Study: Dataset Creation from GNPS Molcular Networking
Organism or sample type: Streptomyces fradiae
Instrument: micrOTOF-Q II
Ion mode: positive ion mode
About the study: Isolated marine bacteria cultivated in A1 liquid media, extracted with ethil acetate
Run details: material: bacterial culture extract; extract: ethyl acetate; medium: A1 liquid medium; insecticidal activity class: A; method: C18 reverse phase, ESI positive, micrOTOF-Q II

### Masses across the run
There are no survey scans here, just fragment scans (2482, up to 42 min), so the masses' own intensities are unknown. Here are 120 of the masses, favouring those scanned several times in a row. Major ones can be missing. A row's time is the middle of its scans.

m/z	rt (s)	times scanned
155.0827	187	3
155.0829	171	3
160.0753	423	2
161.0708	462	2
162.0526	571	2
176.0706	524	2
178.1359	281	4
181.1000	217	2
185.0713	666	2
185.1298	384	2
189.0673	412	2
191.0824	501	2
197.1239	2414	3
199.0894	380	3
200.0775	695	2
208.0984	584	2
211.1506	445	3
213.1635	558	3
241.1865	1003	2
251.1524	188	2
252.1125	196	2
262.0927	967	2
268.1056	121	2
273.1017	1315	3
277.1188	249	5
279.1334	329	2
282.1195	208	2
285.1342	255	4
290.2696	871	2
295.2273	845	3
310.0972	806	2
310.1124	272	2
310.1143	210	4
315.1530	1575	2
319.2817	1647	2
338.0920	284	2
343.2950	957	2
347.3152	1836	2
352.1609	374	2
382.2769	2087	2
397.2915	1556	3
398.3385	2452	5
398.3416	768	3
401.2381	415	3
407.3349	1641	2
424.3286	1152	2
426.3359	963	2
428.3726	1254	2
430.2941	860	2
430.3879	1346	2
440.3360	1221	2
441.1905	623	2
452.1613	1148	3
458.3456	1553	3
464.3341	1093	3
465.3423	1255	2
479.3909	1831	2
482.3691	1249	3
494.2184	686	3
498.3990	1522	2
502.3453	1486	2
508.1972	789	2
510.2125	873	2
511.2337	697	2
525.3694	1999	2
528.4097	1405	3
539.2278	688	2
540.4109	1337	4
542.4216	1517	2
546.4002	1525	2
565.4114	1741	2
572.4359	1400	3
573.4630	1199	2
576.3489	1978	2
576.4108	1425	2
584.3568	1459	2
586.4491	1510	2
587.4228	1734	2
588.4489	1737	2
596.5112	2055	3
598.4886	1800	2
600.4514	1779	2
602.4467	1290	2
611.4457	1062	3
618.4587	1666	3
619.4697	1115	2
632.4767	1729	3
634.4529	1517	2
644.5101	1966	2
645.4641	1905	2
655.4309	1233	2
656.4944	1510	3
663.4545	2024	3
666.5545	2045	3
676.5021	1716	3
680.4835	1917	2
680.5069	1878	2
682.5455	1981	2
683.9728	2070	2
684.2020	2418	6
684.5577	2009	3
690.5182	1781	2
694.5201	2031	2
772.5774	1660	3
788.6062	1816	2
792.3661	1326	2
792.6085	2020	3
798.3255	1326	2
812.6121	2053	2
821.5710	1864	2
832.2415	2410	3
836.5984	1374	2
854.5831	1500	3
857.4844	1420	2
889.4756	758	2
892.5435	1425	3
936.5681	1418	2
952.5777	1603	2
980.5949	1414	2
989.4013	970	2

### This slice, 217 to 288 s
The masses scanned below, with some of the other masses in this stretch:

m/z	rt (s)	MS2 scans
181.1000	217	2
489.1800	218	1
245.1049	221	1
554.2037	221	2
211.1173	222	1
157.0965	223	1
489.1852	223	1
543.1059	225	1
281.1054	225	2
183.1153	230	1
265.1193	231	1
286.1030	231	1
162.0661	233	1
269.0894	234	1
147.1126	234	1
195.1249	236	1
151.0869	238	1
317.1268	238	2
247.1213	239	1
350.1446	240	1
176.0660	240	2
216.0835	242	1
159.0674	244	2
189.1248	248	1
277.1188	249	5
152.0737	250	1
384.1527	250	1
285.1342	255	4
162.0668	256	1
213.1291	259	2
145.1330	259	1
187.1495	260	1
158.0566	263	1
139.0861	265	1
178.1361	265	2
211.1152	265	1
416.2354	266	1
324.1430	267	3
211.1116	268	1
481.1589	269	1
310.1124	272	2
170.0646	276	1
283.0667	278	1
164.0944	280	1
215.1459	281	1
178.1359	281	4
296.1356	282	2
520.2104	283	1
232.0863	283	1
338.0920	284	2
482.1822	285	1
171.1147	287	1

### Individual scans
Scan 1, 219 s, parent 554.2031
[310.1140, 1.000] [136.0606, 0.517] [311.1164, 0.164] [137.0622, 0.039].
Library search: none. Tentative formulas, best first: C24H37NNaO10S+, score 0.12.

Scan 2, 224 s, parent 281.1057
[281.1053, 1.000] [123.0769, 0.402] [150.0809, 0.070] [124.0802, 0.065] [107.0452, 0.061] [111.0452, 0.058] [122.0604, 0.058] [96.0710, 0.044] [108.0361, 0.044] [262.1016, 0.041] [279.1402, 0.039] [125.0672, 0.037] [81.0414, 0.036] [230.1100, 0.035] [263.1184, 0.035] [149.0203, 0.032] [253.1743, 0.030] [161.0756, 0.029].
[M+H]+ of C12H16N4O2S; best candidate, uncertain: Cc1ncc(Cn2c(C)c(CCO)sc2=O)c(N)n1. This scan alone may not settle the call. Estimated probability 0.58.
Ranked candidates for C12H16N4O2S [M+H]+: Cc1ncc(Cn2c(C)c(CCO)sc2=O)c(N)n1, p=58%; none of these, p=42%
Assigned peaks: 111.0452 = C6H7O2+ loss of C6H10N4S; 122.0604 = C7H8NO+ loss of C5H9N3OS; 281.1053 = C12H17N4O2S+ (precursor)

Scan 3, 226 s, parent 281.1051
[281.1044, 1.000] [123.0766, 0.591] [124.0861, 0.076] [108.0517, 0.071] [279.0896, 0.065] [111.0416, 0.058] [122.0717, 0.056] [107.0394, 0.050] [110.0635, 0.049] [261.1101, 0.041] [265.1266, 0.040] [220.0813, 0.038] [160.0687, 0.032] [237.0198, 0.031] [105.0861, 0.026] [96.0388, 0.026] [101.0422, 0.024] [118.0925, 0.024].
[M+H]+ of C12H16N4O2S; best candidate, uncertain: Cc1ncc(Cn2c(C)c(CCO)sc2=O)c(N)n1. This scan alone may not settle the call. Estimated probability 0.57.
Ranked candidates for C12H16N4O2S [M+H]+: Cc1ncc(Cn2c(C)c(CCO)sc2=O)c(N)n1, p=57%; none of these, p=43%
Assigned peaks: 101.0422 = C5H9S+ loss of C7H8N4O2; 122.0717 = C6H8N3+ loss of C6H9NO2S; 124.0861 = C6H10N3+ loss of C6H7NO2S; 281.1044 = C12H17N4O2S+ (precursor)

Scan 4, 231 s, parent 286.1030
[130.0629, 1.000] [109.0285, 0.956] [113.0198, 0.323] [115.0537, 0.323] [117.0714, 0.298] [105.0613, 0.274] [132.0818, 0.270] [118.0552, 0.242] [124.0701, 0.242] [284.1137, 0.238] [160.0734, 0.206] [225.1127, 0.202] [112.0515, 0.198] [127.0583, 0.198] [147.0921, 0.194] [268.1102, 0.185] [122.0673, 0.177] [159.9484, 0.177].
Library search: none. No formula scored well.

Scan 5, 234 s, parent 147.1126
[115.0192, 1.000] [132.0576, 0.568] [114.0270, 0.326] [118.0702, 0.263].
Ion formula C6H15N2O2+; adduct and structure open. Much of the strong signal is not assigned to this ion.

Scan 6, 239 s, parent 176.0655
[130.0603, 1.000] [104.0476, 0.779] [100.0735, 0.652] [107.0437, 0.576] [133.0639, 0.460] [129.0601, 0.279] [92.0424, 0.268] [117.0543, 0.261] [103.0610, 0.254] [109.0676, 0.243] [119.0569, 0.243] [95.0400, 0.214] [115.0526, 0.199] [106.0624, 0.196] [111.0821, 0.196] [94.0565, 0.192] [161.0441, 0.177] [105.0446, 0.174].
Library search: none. Tentative formulas, best first: C5H10N3O4+, score 0.23. Losses from the precursor: CH2O2 to 130.0603.

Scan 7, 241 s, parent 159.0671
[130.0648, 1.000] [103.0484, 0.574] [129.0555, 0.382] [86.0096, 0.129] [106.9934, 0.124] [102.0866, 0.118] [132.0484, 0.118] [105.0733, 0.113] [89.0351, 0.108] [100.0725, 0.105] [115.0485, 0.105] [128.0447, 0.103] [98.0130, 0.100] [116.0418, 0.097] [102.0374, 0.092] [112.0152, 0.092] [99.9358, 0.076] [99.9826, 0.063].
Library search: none. No formula scored well. Losses from the precursor: CH2O to 129.0555.

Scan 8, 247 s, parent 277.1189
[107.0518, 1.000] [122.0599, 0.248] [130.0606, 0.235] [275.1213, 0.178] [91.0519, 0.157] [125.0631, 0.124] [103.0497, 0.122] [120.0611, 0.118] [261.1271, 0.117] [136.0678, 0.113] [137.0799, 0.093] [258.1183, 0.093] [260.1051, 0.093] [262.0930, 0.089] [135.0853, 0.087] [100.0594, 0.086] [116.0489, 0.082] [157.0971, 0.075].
Ion formula C14H17N2O4+; adduct and structure open. This scan alone may not settle the call. Much of the strong signal is not assigned to this ion.

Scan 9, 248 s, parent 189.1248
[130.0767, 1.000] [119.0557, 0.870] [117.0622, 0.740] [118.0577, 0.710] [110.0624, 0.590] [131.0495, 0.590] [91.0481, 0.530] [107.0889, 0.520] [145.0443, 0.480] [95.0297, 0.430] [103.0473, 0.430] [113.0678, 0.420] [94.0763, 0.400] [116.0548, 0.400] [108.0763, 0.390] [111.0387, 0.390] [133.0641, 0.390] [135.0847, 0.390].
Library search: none. No formula scored well.

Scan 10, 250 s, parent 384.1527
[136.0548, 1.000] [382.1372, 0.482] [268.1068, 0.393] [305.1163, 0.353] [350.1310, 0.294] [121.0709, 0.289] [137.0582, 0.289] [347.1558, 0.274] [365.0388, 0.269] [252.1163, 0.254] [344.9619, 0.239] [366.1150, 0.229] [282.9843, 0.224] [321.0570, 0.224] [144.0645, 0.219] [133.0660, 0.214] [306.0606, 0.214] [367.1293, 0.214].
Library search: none. Tentative formulas, best first: C18H21F3N3O3+, score 0.43.

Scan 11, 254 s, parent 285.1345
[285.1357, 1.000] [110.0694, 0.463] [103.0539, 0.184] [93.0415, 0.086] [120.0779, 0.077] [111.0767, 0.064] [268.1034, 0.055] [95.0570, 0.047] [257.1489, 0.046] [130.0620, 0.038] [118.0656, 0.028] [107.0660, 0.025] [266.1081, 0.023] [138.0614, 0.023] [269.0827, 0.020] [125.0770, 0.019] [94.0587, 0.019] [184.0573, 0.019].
Ion formula probably C15H17N4O2+. Estimated probability 0.86. Likely class: Carboxylic acids and derivatives.
Assigned peaks: 103.0539 = C8H7+ loss of C7H10N4O2; 110.0694 = C5H8N3+ loss of C10H9NO2; 118.0656 = C8H8N+ loss of C7H9N3O2; 120.0779 = C3H10N3O2+ loss of C12H7N; 130.0620 = C4H8N3O2+ loss of C11H9N; 285.1357 = C15H17N4O2+ (precursor)

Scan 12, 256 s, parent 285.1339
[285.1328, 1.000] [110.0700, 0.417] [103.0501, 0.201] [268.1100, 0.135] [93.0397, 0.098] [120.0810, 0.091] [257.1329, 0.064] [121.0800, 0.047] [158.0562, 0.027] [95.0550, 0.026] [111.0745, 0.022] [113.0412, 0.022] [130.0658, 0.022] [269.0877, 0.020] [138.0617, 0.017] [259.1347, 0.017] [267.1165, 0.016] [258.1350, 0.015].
Ion formula probably C15H17N4O2+. Estimated probability 0.86. Likely class: Carboxylic acids and derivatives.
Assigned peaks: 103.0501 = C3H7N2O2+ loss of C12H10N2; 110.0700 = C5H8N3+ loss of C10H9NO2; 120.0810 = C8H10N+ loss of C7H7N3O2; 130.0658 = C9H8N+ loss of C6H9N3O2; 285.1328 = C15H17N4O2+ (precursor)

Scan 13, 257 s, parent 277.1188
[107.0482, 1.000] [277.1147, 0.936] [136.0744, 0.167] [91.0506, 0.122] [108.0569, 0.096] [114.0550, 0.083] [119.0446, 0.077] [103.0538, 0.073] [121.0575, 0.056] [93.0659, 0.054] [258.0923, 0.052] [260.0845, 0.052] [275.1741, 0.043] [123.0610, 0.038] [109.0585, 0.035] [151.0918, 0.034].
Tentatively cyclo(3-Hydroxy-Pro-Tyr), O=C1NC(Cc2ccc(O)cc2)C(=O)N2CC(O)CC12 or a related isomer (C14H16N2O4, [M+H]+). Estimated probability 0.51. Likely class: Carboxylic acids and derivatives.
Ranked candidates for C14H16N2O4 [M+H]+: cyclo(3-Hydroxy-Pro-Tyr), O=C1NC(Cc2ccc(O)cc2)C(=O)N2CC(O)CC12, p=43%; none of these, p=57%
Assigned peaks: 91.0506 = C2H7N2O2+ loss of C12H10O2; 93.0659 = C2H9N2O2+ loss of C12H8O2; 103.0538 = C8H7+ loss of C6H10N2O4; 107.0482 = C7H7O+ loss of C7H10N2O3; 114.0550 = C5H8NO2+ loss of C9H9NO2; 119.0446 = C3H7N2O3+ loss of C11H10O; 136.0744 = C8H10NO+ loss of C6H7NO3; 277.1147 = C14H17N2O4+ (precursor)

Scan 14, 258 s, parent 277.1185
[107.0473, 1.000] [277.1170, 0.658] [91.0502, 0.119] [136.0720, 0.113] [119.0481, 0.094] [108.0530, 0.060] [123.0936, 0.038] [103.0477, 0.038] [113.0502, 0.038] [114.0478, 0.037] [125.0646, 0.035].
Tentatively cyclo(3-Hydroxy-Pro-Tyr), O=C1NC(Cc2ccc(O)cc2)C(=O)N2CC(O)CC12 or a related isomer (C14H16N2O4, [M+H]+). Estimated probability 0.52. Likely class: Carboxylic acids and derivatives.
Ranked candidates for C14H16N2O4 [M+H]+: cyclo(3-Hydroxy-Pro-Tyr), O=C1NC(Cc2ccc(O)cc2)C(=O)N2CC(O)CC12, p=43%; none of these, p=57%
Assigned peaks: 91.0502 = C2H7N2O2+ loss of C12H10O2; 107.0473 = C7H7O+ loss of C7H10N2O3; 119.0481 = C8H7O+ loss of C6H10N2O3; 277.1170 = C14H17N2O4+ (precursor)

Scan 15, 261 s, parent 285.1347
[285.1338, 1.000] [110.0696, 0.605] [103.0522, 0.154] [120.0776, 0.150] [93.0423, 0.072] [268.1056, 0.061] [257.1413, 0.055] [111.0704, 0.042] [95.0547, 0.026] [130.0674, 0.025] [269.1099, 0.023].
Ion formula probably C15H17N4O2+. Estimated probability 0.86. Likely class: Carboxylic acids and derivatives.
Assigned peaks: 103.0522 = C8H7+ loss of C7H10N4O2; 110.0696 = C5H8N3+ loss of C10H9NO2; 120.0776 = C3H10N3O2+ loss of C12H7N; 257.1413 = C14H17N4O+ loss of CO; 268.1056 = C15H14N3O2+ loss of NH3; 285.1338 = C15H17N4O2+ (precursor)

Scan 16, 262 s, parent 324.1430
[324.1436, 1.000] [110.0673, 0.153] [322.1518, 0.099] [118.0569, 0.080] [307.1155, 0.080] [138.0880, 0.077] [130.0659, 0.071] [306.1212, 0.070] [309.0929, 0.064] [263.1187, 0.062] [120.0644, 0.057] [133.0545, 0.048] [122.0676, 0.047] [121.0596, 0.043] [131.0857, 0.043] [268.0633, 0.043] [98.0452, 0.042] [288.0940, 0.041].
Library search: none. No formula scored well. Losses from the precursor: NH3 to 307.1155. Fragments with one fitting formula: 120.0644 C4H10NO3+.

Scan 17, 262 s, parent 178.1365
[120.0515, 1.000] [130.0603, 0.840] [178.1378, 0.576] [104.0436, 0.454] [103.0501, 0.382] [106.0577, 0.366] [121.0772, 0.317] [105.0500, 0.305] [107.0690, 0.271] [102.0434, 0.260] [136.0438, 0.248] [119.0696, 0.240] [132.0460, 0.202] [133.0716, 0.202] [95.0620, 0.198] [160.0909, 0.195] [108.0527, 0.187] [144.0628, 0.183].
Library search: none. No formula scored well.

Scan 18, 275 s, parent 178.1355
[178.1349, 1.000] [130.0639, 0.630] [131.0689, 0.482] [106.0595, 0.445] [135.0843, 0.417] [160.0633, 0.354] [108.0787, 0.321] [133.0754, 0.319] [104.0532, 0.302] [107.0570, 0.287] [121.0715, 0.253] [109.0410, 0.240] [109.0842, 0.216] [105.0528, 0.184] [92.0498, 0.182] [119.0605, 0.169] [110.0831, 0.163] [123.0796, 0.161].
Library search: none. No formula scored well. Losses from the precursor: C3H9N to 119.0605.

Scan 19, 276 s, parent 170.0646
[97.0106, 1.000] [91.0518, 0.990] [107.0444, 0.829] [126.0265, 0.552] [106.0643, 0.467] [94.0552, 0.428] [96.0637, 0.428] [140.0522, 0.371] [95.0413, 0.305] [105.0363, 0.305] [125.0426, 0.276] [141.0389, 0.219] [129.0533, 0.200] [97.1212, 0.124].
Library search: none. No formula scored well. Losses from the precursor: CH2O to 140.0522, CH3NO to 125.0426, C2H2O3 to 96.0637.

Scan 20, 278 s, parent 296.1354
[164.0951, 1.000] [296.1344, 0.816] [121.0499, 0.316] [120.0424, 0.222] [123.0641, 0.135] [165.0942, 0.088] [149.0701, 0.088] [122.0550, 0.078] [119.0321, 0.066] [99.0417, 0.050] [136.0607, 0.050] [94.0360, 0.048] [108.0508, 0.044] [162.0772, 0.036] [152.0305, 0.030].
[M+H]+ of C12H17N5O4. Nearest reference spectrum N6,N6-Dimethyladenosine, CN(C)c1ncnc2c1ncn2C1OC(CO)C(O)C1O; the fit is partial, so an isomer is as likely.
Assigned peaks: 149.0701 = C8H9N2O+ loss of C4H9N3O3; 296.1344 = C12H18N5O4+ (precursor)

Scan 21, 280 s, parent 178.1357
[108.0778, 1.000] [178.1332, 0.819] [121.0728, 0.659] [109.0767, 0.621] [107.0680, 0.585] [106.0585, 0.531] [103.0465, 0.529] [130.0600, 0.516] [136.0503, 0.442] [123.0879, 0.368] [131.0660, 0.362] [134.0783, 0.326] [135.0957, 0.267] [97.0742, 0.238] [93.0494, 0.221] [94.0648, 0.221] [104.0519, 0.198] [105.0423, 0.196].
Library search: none. No formula scored well. Fragments with one fitting formula: 109.0767 C6H9N2+.

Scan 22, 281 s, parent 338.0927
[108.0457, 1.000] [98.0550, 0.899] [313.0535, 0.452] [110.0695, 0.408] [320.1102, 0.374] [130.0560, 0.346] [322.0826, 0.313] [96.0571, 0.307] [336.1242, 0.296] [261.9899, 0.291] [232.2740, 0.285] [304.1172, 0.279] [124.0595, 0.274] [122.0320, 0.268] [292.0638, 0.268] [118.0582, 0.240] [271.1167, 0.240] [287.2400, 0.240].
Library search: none. No formula scored well.

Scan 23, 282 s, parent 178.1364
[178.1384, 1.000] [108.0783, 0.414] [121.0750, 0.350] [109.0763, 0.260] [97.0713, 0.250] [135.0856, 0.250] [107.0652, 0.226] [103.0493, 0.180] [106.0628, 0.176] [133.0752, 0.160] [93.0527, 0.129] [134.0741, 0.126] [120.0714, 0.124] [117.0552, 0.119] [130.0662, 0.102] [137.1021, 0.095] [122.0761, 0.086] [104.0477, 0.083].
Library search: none. No formula scored well.

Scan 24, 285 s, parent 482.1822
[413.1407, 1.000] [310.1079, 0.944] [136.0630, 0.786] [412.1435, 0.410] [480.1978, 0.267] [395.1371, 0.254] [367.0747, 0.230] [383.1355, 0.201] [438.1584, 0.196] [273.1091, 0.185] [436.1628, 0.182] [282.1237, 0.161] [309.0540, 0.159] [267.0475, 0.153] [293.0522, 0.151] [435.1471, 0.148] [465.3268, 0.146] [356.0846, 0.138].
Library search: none. No formula scored well.

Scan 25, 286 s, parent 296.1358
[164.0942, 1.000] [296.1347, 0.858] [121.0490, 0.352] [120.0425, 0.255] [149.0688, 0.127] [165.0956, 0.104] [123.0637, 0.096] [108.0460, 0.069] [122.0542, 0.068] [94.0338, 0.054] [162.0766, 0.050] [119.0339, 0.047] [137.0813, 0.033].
Putatively N6,N6-Dimethyladenosine (C12H17N5O4, [M+H]+): c12ncnc(N(C)C)c1ncn2C1OC(CO)C(O)C1O. Belongs to Nucleosides, nucleotides, and analogues / Purine nucleosides.
Assigned peaks: 123.0637 = C4H11O4+ loss of C8H7N5; 296.1347 = C12H18N5O4+ (precursor)

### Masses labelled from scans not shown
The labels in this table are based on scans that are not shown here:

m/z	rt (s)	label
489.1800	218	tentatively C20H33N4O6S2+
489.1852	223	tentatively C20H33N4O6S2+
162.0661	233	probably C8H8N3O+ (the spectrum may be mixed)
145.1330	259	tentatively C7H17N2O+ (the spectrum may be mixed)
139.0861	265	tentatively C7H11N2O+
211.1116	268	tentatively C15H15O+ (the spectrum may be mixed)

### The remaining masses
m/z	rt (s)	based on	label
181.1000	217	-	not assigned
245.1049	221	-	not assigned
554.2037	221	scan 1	not assigned
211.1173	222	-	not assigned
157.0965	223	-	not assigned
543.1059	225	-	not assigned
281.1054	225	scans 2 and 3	tentatively Cc1ncc(Cn2c(C)c(CCO)sc2=O)c(N)n1, C12H16N4O2S [M+H]+
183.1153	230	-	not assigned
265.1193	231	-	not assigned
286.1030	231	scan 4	not assigned
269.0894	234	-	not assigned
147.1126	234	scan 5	probably C6H15N2O2+ (the spectrum may be mixed)
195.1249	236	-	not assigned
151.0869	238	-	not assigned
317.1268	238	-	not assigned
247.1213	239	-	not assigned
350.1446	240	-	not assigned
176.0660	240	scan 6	not assigned
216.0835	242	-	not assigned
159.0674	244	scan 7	not assigned
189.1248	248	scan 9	not assigned
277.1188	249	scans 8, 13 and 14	tentatively cyclo(3-Hydroxy-Pro-Tyr) or an isomer, C14H16N2O4 [M+H]+
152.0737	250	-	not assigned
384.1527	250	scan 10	not assigned
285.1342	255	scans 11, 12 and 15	tentatively C15H17N4O2+
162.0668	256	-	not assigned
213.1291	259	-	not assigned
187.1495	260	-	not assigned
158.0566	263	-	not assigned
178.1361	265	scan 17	not assigned
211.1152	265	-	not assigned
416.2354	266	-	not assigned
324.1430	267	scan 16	not assigned
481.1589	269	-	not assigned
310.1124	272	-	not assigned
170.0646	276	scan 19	not assigned
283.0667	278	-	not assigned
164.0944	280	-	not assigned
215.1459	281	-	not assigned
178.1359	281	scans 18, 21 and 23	not assigned
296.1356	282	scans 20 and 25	putatively N6,N6-Dimethyladenosine, C12H17N5O4 [M+H]+
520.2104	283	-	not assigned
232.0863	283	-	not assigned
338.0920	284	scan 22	not assigned
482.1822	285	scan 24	not assigned
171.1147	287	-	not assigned